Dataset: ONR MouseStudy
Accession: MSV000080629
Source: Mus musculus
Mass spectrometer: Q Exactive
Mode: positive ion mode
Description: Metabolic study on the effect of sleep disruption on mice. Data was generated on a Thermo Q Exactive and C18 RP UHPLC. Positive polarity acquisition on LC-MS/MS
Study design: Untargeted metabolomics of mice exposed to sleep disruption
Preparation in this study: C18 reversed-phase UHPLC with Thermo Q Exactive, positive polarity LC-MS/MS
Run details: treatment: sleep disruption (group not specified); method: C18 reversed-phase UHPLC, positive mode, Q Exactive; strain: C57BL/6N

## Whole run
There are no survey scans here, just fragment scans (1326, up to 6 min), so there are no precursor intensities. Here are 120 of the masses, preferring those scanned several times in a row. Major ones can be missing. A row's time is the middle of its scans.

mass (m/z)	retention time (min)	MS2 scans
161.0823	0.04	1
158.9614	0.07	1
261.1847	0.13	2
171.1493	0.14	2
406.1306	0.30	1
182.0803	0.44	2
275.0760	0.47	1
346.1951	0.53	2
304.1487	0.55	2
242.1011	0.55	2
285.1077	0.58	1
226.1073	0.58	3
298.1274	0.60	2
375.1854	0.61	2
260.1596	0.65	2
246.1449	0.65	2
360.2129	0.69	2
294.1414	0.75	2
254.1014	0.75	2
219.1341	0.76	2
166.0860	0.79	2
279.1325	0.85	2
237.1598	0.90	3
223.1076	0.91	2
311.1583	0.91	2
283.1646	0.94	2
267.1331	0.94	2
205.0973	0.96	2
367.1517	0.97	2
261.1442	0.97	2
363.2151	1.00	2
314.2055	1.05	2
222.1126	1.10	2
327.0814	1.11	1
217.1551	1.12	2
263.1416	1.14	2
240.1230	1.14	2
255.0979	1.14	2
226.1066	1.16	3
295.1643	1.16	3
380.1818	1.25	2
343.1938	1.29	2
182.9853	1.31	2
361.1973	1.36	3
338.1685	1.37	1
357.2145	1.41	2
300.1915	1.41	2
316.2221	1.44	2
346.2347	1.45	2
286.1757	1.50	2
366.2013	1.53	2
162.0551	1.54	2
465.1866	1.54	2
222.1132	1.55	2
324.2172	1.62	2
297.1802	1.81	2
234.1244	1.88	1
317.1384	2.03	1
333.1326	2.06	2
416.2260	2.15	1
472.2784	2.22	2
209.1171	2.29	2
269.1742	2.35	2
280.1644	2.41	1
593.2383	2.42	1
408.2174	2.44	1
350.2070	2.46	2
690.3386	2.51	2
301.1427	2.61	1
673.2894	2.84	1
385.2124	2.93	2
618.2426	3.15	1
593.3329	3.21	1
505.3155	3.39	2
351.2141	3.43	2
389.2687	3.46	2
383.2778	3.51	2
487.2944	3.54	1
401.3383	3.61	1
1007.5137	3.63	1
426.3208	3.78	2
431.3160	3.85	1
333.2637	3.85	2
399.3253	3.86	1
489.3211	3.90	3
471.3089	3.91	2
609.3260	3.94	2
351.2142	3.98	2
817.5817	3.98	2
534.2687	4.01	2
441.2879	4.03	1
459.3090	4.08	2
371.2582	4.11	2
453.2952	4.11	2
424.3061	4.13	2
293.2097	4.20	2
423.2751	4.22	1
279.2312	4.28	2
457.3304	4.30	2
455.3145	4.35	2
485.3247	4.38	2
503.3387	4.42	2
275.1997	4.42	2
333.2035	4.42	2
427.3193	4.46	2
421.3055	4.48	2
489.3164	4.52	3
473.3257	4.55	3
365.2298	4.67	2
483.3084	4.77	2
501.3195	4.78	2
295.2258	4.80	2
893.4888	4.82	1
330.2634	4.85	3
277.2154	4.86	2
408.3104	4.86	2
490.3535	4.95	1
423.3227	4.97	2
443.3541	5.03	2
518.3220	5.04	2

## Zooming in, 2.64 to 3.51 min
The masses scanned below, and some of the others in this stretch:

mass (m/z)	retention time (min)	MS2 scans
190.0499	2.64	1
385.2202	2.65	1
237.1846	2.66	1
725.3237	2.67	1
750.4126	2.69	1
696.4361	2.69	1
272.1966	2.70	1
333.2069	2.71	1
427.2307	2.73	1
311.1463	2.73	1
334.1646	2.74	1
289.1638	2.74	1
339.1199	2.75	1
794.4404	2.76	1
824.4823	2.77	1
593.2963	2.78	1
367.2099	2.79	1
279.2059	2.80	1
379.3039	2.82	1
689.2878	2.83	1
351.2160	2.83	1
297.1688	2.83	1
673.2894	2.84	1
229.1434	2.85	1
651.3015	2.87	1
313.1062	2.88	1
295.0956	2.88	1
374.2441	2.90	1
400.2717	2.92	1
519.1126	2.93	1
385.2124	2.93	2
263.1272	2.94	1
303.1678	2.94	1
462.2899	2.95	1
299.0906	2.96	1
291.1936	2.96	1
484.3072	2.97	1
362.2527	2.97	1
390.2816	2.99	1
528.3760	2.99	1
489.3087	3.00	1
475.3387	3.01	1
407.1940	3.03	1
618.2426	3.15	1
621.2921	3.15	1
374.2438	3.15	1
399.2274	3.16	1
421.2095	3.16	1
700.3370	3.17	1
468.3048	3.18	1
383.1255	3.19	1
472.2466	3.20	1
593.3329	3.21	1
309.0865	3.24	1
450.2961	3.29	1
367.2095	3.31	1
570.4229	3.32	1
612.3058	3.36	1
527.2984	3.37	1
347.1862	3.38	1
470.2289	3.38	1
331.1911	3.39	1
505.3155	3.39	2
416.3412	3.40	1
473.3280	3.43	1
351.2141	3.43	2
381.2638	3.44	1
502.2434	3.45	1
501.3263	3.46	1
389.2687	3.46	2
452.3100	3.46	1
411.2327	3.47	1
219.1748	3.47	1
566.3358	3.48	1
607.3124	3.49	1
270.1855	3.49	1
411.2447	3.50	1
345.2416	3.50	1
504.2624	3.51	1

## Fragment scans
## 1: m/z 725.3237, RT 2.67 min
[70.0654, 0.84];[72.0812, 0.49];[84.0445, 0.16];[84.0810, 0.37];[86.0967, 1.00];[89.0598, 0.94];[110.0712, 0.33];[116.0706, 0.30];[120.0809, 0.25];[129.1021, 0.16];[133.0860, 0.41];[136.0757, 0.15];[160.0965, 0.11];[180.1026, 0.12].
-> Small ions: 120.0809 C8H10N+, 116.0706 C5H10NO2+, 89.0598 C4H9O2+, 86.0967 C5H12N+, 84.0810 C5H10N+, 84.0445 C4H6NO+, 72.0812 C4H10N+, 70.0654 C4H8N+. Commonly read as 120.0809 (phenylalanine immonium), 89.0598 (polyethylene glycol unit), 86.0967 (leucine or isoleucine immonium), though other structures fit. Formula: undetermined. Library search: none.

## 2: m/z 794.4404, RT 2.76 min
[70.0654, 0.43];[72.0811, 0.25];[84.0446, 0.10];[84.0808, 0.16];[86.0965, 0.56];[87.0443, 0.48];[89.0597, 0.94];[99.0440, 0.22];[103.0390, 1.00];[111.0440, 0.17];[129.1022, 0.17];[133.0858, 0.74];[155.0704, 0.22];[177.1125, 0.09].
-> Small ions: 103.0390 C4H7O3+, 89.0597 C4H9O2+, 87.0443 C4H7O2+, 86.0965 C5H12N+, 84.0808 C5H10N+, 84.0446 C4H6NO+, 72.0811 C4H10N+, 70.0654 C4H8N+. Commonly read as 89.0597 (polyethylene glycol unit), 86.0965 (leucine or isoleucine immonium), 84.0808 (lysine or pipecolate immonium), though other structures fit. Formula: undetermined. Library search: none.

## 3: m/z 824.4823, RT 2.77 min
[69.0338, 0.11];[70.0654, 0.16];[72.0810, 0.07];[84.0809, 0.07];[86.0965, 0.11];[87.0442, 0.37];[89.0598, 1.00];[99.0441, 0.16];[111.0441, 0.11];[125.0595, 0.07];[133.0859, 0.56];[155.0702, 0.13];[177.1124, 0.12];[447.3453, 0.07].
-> Tentative composition C36H74NO19+. (p = 0.59).
Possible structures for C36H70O19 [M+NH4]+ (probability):
OCCOCCOCCOCCOCCOCCOCCOCCOC1COC2C(OCCOCCOCCOCCOCCOCCOCCO)COC12 (in silico) 0.09
OCCOCCOCCOCCOCCOCCOCCOCCOCCOC1COC2C(OCCOCCOCCOCCOCCOCCO)COC12 (in silico) 0.03
none of these 0.88
Annotated peaks:
69.0338 C4H5O+
87.0442 C4H7O2+
89.0598 C4H9O2+
99.0441 C5H7O2+
111.0441 C6H7O2+
125.0595 C7H9O2+
133.0859 C6H13O3+
155.0702 C8H11O3+
177.1124 C8H17O4+
447.3453 C28H47O4+

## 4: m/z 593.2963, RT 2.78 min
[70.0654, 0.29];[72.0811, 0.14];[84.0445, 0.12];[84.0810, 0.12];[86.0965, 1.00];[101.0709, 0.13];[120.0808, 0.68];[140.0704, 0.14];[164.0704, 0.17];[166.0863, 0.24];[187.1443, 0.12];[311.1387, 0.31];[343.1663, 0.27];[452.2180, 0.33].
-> C32H41N4O7+; most likely C32H40N4O7 as [M+H]+. No structure assigned. (p = 0.81). Class: Tetrapyrroles and derivatives. A better scan would help confirm this.
Annotated peaks:
70.0654 C4H8N+
72.0811 C4H10N+
84.0445 C4H6NO+
84.0810 C5H10N+
86.0965 C5H12N+
101.0709 C4H9N2O+
120.0808 C8H10N+
140.0704 C7H10NO2+
164.0704 C9H10NO2+
166.0863 C9H12NO2+
187.1443 C9H19N2O2+
311.1387 C18H19N2O3+
343.1663 C19H23N2O4+
452.2180 C25H30N3O5+

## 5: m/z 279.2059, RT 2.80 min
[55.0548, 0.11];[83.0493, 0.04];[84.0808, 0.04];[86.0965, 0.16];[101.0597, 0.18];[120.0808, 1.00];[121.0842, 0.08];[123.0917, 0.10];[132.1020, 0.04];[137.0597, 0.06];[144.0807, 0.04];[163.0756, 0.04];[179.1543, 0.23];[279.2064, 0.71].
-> Tentative composition C16H27N2O2+. (p = 0.84).
Annotated peaks:
55.0548 C4H7+
83.0493 C5H7O+
84.0808 C5H10N+
86.0965 C5H12N+
101.0597 C5H9O2+
120.0808 C8H10N+
123.0917 C7H11N2+
137.0597 C8H9O2+
163.0756 C10H11O2+
179.1543 C11H19N2+
279.2064 C16H27N2O2+ (precursor)

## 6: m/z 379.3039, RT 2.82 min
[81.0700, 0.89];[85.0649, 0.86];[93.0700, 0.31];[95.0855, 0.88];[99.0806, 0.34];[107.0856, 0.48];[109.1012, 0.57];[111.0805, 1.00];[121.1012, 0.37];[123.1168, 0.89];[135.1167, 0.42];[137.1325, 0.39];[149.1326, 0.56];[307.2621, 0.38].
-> Small ions: 149.1326 C11H17+, 137.1325 C10H17+, 135.1167 C10H15+, 123.1168 C9H15+, 121.1012 C9H13+, 109.1012 C8H13+, 107.0856 C8H11+, 95.0855 C7H11+, 93.0700 C7H9+, 81.0700 C6H9+. Formula: undetermined. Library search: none.

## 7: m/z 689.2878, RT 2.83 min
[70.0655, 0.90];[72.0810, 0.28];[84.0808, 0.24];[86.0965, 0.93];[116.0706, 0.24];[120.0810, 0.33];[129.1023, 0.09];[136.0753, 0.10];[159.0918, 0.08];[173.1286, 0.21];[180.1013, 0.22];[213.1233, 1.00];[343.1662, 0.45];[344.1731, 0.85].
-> Small ions: 159.0918 C10H11N2+, 120.0810 C8H10N+, 116.0706 C5H10NO2+, 86.0965 C5H12N+, 84.0808 C5H10N+, 72.0810 C4H10N+, 70.0655 C4H8N+. Commonly read as 120.0810 (phenylalanine immonium), 86.0965 (leucine or isoleucine immonium), 84.0808 (lysine or pipecolate immonium), though other structures fit. Formula: undetermined. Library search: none.

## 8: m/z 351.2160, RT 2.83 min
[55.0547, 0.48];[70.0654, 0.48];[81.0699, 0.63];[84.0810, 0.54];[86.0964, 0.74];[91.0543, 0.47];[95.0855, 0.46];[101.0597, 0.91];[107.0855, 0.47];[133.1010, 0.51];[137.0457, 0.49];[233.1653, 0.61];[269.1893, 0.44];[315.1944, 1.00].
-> Neutral losses: 2 H2O to 315.1944. Small ions: 133.1010 C10H13+, 107.0855 C8H11+, 95.0855 C7H11+, 91.0543 C7H7+, 86.0964 C5H12N+, 84.0810 C5H10N+, 81.0699 C6H9+, 70.0654 C4H8N+, 55.0547 C4H7+. Commonly read as 91.0543 (benzyl or tropylium), 86.0964 (leucine or isoleucine immonium), 84.0810 (lysine or pipecolate immonium), though other structures fit. Formula: undetermined. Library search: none.

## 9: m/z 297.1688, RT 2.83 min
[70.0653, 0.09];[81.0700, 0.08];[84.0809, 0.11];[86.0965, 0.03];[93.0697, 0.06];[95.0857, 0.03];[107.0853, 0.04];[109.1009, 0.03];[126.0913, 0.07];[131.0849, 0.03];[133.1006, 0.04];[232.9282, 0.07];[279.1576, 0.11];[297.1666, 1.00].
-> Neutral losses: H2O to 279.1576. Small ions: 133.1006 C10H13+, 131.0849 C10H11+, 109.1009 C8H13+, 107.0853 C8H11+, 95.0857 C7H11+, 93.0697 C7H9+, 86.0965 C5H12N+, 84.0809 C5H10N+, 81.0700 C6H9+, 70.0653 C4H8N+. Commonly read as 86.0965 (leucine or isoleucine immonium), 84.0809 (lysine or pipecolate immonium), 70.0653 (proline immonium), though other structures fit. Formula: undetermined. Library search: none.

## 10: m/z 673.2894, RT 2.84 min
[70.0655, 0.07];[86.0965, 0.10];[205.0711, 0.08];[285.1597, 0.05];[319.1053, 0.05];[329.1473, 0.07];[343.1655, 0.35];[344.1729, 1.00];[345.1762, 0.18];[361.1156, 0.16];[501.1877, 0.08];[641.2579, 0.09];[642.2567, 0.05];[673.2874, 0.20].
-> Small ions: 86.0965 C5H12N+, 70.0655 C4H8N+. Formula: undetermined. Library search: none.

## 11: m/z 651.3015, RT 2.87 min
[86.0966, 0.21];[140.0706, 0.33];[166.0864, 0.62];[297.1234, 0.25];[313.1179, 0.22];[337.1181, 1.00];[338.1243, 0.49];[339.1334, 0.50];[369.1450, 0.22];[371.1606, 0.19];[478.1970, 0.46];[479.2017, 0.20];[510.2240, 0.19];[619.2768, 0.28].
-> C34H43N4O9+; most likely C34H42N4O9 as [M+H]+. No structure assigned. (p = 0.87).
Annotated peaks:
86.0966 C5H12N+
140.0706 C7H10NO2+
166.0864 C9H12NO2+
297.1234 C17H17N2O3+
313.1179 C17H17N2O4+
337.1181 C19H17N2O4+
339.1334 C19H19N2O4+
369.1450 C20H21N2O5+
371.1606 C20H23N2O5+
478.1970 C26H28N3O6+
510.2240 C27H32N3O7+
619.2768 C33H39N4O8+

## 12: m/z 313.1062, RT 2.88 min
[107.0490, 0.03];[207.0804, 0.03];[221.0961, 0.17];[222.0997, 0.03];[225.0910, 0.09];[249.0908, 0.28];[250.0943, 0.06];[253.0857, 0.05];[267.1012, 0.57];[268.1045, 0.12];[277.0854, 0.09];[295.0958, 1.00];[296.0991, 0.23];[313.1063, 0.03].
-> C18H17O5+; most likely C18H16O5 as [M+H]+. No structure assigned. (p = 0.88).
Annotated peaks:
221.0961 C16H13O+
225.0910 C15H13O2+
249.0908 C17H13O2+
253.0857 C16H13O3+
267.1012 C17H15O3+
277.0854 C18H13O3+
295.0958 C18H15O4+
313.1063 C18H17O5+ (precursor)

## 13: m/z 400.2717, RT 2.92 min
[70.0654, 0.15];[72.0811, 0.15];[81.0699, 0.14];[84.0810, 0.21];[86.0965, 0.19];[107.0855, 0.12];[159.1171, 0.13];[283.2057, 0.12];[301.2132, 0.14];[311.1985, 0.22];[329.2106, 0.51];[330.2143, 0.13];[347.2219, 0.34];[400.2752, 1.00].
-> Tentative composition C21H38NO6+. A better scan would help confirm this. (p = 0.80).
Annotated peaks:
81.0699 C6H9+
107.0855 C8H11+
159.1171 C12H15+
283.2057 C20H27O+
329.2106 C21H29O3+
347.2219 C21H31O4+

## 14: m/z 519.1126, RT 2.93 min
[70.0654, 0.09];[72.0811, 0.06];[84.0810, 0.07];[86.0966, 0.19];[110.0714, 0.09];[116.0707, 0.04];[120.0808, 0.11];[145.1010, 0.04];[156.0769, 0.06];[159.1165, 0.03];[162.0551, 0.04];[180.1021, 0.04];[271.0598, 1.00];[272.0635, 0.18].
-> Small ions: 120.0808 C8H10N+, 86.0966 C5H12N+, 84.0810 C5H10N+, 72.0811 C4H10N+, 70.0654 C4H8N+. Commonly read as 86.0966 (leucine or isoleucine immonium), though other structures fit. Formula: undetermined. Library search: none.

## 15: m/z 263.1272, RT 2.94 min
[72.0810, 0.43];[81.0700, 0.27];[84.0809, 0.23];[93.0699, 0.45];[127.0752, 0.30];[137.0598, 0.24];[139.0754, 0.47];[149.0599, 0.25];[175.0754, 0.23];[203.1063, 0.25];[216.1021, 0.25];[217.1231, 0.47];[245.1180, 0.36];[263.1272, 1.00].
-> Neutral losses: H2O to 245.1180, CH2O2 to 217.1231, C2H4O2 to 203.1063. Small ions: 93.0699 C7H9+, 84.0809 C5H10N+, 81.0700 C6H9+, 72.0810 C4H10N+. Commonly read as 84.0809 (lysine or pipecolate immonium), though other structures fit. Formula: undetermined. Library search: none.

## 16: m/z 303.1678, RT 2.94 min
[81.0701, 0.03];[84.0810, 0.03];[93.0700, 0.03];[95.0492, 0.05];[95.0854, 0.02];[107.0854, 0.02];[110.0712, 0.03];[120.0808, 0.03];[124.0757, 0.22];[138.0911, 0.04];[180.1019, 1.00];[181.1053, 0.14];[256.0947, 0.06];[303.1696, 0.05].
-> Tentative composition C17H23N2O3+. (p = 0.53).
Annotated peaks:
95.0492 C6H7O+
124.0757 C7H10NO+
180.1019 C10H14NO2+
303.1696 C17H23N2O3+ (precursor)

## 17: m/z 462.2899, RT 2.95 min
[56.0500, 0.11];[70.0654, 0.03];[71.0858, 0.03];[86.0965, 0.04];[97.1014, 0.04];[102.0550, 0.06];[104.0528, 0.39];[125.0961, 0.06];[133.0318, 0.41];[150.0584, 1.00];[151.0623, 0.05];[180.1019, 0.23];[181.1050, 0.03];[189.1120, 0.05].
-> Tentative composition C23H44NO6S+. (p = 0.72).
Annotated peaks:
56.0500 C3H6N+
86.0965 C5H12N+
97.1014 C7H13+
102.0550 C4H8NO2+
104.0528 C4H10NS+
125.0961 C8H13O+
133.0318 C5H9O2S+
150.0584 C5H12NO2S+
180.1019 C10H14NO2+
189.1120 C9H17O4+

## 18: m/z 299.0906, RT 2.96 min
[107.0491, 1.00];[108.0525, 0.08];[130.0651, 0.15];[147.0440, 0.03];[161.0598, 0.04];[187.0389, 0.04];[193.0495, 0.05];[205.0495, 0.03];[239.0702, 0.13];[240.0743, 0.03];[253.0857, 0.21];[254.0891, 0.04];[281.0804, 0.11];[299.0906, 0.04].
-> C17H15O5+; most likely C17H14O5 as [M+H]+. No structure assigned. (p = 0.90).
Possible structures for C17H14O5 [M+H]+ (probability):
O=C1C=C(c2ccc(O)cc2O)C(Cc2ccc(O)cc2)O1 0.50
Eutypoid D, O=C1OCC(Cc2ccc(O)cc2)=C1c1cc(O)cc(O)c1 0.04
O=C(O)C=C1c2ccc(O)cc2OC1Cc1ccc(O)cc1 0.04
none of these 0.42
Annotated peaks:
107.0491 C7H7O+
193.0495 C10H9O4+
239.0702 C15H11O3+
253.0857 C16H13O3+
281.0804 C17H13O4+
299.0906 C17H15O5+ (precursor)

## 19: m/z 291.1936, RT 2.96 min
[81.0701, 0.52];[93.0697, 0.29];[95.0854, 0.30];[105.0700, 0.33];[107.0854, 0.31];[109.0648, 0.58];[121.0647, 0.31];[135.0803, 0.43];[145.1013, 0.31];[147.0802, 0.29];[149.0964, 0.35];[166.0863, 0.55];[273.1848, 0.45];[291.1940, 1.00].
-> Small ions: 145.1013 C11H13+, 107.0854 C8H11+, 105.0700 C8H9+, 95.0854 C7H11+, 93.0697 C7H9+, 81.0701 C6H9+. Formula: undetermined. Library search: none.

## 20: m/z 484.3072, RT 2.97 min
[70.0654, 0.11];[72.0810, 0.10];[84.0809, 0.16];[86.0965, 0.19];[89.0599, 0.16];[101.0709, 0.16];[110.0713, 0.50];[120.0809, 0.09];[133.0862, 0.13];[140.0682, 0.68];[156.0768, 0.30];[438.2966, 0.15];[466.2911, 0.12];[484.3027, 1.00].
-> Tentative composition C29H42NO5+. The call may need more than this one scan.

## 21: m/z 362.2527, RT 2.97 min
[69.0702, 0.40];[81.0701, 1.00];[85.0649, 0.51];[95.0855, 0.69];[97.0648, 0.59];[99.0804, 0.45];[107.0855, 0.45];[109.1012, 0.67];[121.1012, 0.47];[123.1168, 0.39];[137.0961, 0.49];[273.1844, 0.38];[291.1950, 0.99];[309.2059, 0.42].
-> C18H36NO6+; most likely C18H32O6 as [M+NH4]+. No structure assigned. (p = 0.94).
Possible structures for C18H32O6 [M+NH4]+ (probability):
delta14-10-PhytoF, CCC(O)C=CC1OC(C(O)CCCCCCCC(=O)O)CC1O 0.13
delta14-9-PhytoF, CCC(O)C=CC(O)C1CC(O)C(CCCCCCCC(=O)O)O1 0.09
delta10-13-PhytoF, CCC1OC(C(O)C=CC(O)CCCCCCCC(=O)O)CC1O 0.04
FA 18:2+4O, CCC(O)C1CC(O)C(C=CC(O)CCCCCCCC(=O)O)O1 0.04
none of these 0.70
Annotated peaks:
69.0702 C5H9+
81.0701 C6H9+
85.0649 C5H9O+
95.0855 C7H11+
97.0648 C6H9O+
99.0804 C6H11O+
107.0855 C8H11+
109.1012 C8H13+
121.1012 C9H13+
123.1168 C9H15+
137.0961 C9H13O+
273.1844 C18H25O2+
291.1950 C18H27O3+
309.2059 C18H29O4+

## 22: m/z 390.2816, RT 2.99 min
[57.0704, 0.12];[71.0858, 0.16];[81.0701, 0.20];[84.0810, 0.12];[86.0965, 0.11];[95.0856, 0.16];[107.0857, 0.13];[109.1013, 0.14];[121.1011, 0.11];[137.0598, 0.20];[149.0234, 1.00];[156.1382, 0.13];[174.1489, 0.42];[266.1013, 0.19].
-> Tentative composition C20H40NO6+. (p = 0.78).
Annotated peaks:
57.0704 C4H9+
71.0858 C5H11+
81.0701 C6H9+
95.0856 C7H11+
107.0857 C8H11+
109.1013 C8H13+
121.1011 C9H13+
137.0598 C8H9O2+
149.0234 C8H5O3+
156.1382 C9H18NO+
174.1489 C9H20NO2+

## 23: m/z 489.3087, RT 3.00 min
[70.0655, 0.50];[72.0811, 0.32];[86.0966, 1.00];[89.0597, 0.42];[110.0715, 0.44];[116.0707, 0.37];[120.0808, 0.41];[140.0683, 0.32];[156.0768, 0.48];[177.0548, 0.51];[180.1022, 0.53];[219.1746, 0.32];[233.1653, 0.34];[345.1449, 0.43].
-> C26H41N4O5+; most likely C26H40N4O5 as [M+H]+. No structure assigned. A better scan would help confirm this. (p = 0.90).
Annotated peaks:
70.0655 C4H8N+
72.0811 C4H10N+
86.0966 C5H12N+
110.0715 C5H8N3+
116.0707 C5H10NO2+
120.0808 C8H10N+
156.0768 C6H10N3O2+
177.0548 C10H9O3+
180.1022 C10H14NO2+
219.1746 C15H23O+
233.1653 C14H21N2O+
345.1449 C18H21N2O5+

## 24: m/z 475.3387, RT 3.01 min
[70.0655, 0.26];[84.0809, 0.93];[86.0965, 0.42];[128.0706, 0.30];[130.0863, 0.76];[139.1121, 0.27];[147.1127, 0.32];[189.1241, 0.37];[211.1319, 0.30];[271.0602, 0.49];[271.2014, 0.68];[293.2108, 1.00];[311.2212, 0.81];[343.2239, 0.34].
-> Small ions: 147.1127 C6H15N2O2+, 139.1121 C9H15O+, 86.0965 C5H12N+, 84.0809 C5H10N+, 70.0655 C4H8N+. Commonly read as 86.0965 (leucine or isoleucine immonium), 84.0809 (lysine or pipecolate immonium), 70.0655 (proline immonium), though other structures fit. Formula: undetermined. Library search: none.

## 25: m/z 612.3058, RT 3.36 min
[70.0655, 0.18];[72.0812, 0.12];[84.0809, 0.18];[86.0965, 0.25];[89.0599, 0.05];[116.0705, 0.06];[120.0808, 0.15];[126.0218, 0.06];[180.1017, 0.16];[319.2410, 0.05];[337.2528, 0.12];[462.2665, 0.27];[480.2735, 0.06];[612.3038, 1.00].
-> Small ions: 120.0808 C8H10N+, 116.0705 C5H10NO2+, 89.0599 C4H9O2+, 86.0965 C5H12N+, 84.0809 C5H10N+, 72.0812 C4H10N+, 70.0655 C4H8N+. Commonly read as 120.0808 (phenylalanine immonium), 89.0599 (polyethylene glycol unit), 86.0965 (leucine or isoleucine immonium), though other structures fit. Formula: undetermined. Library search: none.

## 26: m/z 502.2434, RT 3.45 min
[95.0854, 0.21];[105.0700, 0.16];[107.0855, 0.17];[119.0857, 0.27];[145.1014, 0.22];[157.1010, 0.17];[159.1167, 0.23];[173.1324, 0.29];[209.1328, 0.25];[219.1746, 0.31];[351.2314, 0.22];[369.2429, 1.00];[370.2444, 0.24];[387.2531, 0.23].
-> C24H40NO8S+; most likely C24H36O8S as [M+NH4]+. No structure assigned. (p = 0.92). Class: Steroids and steroid derivatives.
Annotated peaks:
95.0854 C7H11+
105.0700 C8H9+
107.0855 C8H11+
119.0857 C9H11+
145.1014 C11H13+
157.1010 C12H13+
159.1167 C12H15+
173.1324 C13H17+
209.1328 C16H17+
219.1746 C15H23O+

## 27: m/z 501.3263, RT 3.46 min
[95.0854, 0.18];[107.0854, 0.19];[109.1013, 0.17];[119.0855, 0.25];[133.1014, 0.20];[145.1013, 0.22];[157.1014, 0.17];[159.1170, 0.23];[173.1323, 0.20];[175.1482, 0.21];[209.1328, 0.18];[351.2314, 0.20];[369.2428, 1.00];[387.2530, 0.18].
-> Small ions: 173.1323 C13H17+, 159.1170 C12H15+, 157.1014 C12H13+, 145.1013 C11H13+, 133.1014 C10H13+, 119.0855 C9H11+, 109.1013 C8H13+, 107.0854 C8H11+, 95.0854 C7H11+. Formula: undetermined. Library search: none.

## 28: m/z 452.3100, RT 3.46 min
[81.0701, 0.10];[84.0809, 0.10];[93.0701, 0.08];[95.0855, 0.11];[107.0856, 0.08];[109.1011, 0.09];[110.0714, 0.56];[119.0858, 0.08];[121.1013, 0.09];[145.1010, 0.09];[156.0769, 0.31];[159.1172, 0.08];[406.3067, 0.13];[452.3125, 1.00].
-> C24H42N3O5+; most likely C24H41N3O5 as [M+H]+. No structure assigned. A better scan would help confirm this. (p = 0.87).
Possible structures for C24H41N3O5 [M+H]+ (probability):
O=C(O)CCCCCCCCCCCCCCCCC(=O)NC(Cc1cnc[nH]1)C(=O)O (in silico) 0.11
O=C(CCCCCCCC1OC1CCCCCCCCO)NC(Cc1cnc[nH]1)C(=O)O (in silico) 0.06
none of these 0.83
Annotated peaks:
81.0701 C6H9+
84.0809 C5H10N+
93.0701 C7H9+
95.0855 C7H11+
107.0856 C8H11+
109.1011 C8H13+
110.0714 C5H8N3+
119.0858 C9H11+
121.1013 C9H13+
145.1010 C11H13+
156.0769 C6H10N3O2+
159.1172 C12H15+
406.3067 C23H40N3O3+
452.3125 C24H42N3O5+ (precursor)

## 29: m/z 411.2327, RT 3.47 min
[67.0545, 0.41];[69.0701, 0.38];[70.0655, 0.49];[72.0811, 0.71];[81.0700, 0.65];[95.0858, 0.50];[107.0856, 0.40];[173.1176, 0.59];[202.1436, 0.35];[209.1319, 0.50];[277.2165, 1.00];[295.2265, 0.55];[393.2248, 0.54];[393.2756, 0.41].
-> Small ions: 173.1176 C9H17O3+, 107.0856 C8H11+, 95.0858 C7H11+, 81.0700 C6H9+, 72.0811 C4H10N+, 70.0655 C4H8N+, 69.0701 C5H9+, 67.0545 C5H7+. Commonly read as 70.0655 (proline immonium), though other structures fit. Formula: undetermined. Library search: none.

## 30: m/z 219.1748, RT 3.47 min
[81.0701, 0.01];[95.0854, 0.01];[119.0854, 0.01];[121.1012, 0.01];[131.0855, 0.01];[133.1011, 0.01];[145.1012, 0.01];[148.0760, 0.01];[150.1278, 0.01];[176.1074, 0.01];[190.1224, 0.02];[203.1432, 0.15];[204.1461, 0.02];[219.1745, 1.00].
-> C15H23O+; most likely C15H22O as [M+H]+. No structure assigned. (p = 0.89).
Possible structures for C15H22O [M+H]+ (probability):
3,5-Di-tert-butylbenzaldehyde, CC(C)(C)c1cc(C=O)cc(C(C)(C)C)c1 0.26
none of these 0.74
Annotated peaks:
81.0701 C6H9+
95.0854 C7H11+
119.0854 C9H11+
121.1012 C9H13+
131.0855 C10H11+
133.1011 C10H13+
145.1012 C11H13+
203.1432 C14H19O+
219.1745 C15H23O+ (precursor)

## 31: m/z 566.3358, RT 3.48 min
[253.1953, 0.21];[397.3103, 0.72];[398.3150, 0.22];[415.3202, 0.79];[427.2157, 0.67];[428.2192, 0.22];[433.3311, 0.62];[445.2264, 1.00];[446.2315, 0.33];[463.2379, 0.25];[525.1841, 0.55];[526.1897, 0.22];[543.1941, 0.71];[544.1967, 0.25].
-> Ion formula C27H52NO9S+; adduct and structure open. A better scan would help confirm this.

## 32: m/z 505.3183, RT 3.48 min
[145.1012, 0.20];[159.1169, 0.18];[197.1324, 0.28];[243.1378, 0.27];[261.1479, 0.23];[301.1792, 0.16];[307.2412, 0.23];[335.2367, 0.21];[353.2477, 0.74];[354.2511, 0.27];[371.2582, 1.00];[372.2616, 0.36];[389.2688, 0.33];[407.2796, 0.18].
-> Tentative composition C29H45O7+. A better scan would help confirm this. (p = 0.57).
Annotated peaks:
145.1012 C11H13+
159.1169 C12H15+
197.1324 C15H17+
243.1378 C16H19O2+
261.1479 C16H21O3+
301.1792 C19H25O3+
307.2412 C23H31+
353.2477 C24H33O2+
371.2582 C24H35O3+
389.2688 C24H37O4+
407.2796 C24H39O5+

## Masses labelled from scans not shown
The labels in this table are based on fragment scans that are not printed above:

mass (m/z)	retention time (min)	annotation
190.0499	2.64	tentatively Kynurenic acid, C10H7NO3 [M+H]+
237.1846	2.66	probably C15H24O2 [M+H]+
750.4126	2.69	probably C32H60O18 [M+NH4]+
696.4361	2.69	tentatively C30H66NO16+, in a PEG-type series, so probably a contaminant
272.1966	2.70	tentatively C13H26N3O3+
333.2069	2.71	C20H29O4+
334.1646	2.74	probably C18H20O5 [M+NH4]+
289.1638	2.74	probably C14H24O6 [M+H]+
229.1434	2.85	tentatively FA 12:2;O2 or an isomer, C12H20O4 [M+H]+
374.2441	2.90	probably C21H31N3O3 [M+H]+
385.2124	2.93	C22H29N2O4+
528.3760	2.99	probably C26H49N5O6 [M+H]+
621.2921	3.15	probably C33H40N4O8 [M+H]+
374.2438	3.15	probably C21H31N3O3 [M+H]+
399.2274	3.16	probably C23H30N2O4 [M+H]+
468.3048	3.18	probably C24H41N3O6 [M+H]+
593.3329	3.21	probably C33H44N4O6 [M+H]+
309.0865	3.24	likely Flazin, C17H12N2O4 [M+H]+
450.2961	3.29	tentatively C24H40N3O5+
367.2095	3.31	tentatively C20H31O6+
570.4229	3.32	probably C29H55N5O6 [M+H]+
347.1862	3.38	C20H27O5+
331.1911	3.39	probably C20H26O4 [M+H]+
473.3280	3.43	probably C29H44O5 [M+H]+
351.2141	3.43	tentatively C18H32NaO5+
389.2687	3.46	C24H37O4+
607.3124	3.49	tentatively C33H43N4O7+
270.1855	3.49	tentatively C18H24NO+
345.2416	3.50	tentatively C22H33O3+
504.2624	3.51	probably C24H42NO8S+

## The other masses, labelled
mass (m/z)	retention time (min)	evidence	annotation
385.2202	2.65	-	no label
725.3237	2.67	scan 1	no label
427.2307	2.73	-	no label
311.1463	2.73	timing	probably [M+Na]+ of the molecule that gives 289.1638 (C14H24O6)
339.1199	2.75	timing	probably [M+Na]+ of the molecule that gives 334.1646 (C18H20O5)
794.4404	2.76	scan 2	no label
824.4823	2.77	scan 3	tentatively C36H74NO19+, in a PEG-type series, so probably a contaminant
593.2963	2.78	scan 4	probably C32H40N4O7 [M+H]+
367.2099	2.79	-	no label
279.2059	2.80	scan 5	tentatively C16H27N2O2+
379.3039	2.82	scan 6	no label
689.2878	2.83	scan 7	no label
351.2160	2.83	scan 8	no label
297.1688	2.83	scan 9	no label
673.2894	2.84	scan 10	no label
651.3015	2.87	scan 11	probably C34H42N4O9 [M+H]+
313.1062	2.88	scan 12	probably C18H16O5 [M+H]+
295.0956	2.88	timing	probably [M+H-H2O]+ of the molecule that gives 313.1062 (C18H16O5)
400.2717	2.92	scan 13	tentatively C21H38NO6+
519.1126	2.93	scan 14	no label
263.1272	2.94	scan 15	no label
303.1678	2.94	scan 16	tentatively C17H23N2O3+
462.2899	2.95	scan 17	tentatively C23H44NO6S+
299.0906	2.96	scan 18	probably C17H14O5 [M+H]+
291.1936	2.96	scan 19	no label
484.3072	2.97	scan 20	tentatively C29H42NO5+
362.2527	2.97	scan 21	probably C18H32O6 [M+NH4]+
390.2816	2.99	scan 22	tentatively C20H40NO6+
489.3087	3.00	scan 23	probably C26H40N4O5 [M+H]+
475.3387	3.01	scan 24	no label
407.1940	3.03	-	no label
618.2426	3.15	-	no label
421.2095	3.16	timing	probably [M+Na]+ of the molecule that gives 399.2274 (C23H30N2O4)
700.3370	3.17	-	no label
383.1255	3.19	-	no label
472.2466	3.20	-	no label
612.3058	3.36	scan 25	no label
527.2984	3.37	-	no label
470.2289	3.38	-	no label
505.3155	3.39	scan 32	tentatively C29H45O7+
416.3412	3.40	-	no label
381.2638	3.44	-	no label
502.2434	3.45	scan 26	probably C24H36O8S [M+NH4]+
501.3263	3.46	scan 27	no label
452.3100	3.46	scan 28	probably C24H41N3O5 [M+H]+
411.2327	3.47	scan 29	no label
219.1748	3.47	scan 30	probably C15H22O [M+H]+
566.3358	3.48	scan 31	probably C27H52NO9S+
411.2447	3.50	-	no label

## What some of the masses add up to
- At 2.74 min, 2 masses probably come from one molecule, C18H20O5: 334.1646 [M+NH4]+ and 339.1199 [M+Na]+.
- At 2.74 min, 2 masses probably come from one molecule, C14H24O6: 289.1638 [M+H]+ and 311.1463 [M+Na]+.
- At 2.88 min, 2 masses probably come from one molecule, C18H16O5: 313.1062 [M+H]+ and 295.0956 [M+H-H2O]+.
- At 3.16 min, 2 masses probably come from one molecule, C23H30N2O4: 399.2274 [M+H]+ and 421.2095 [M+Na]+.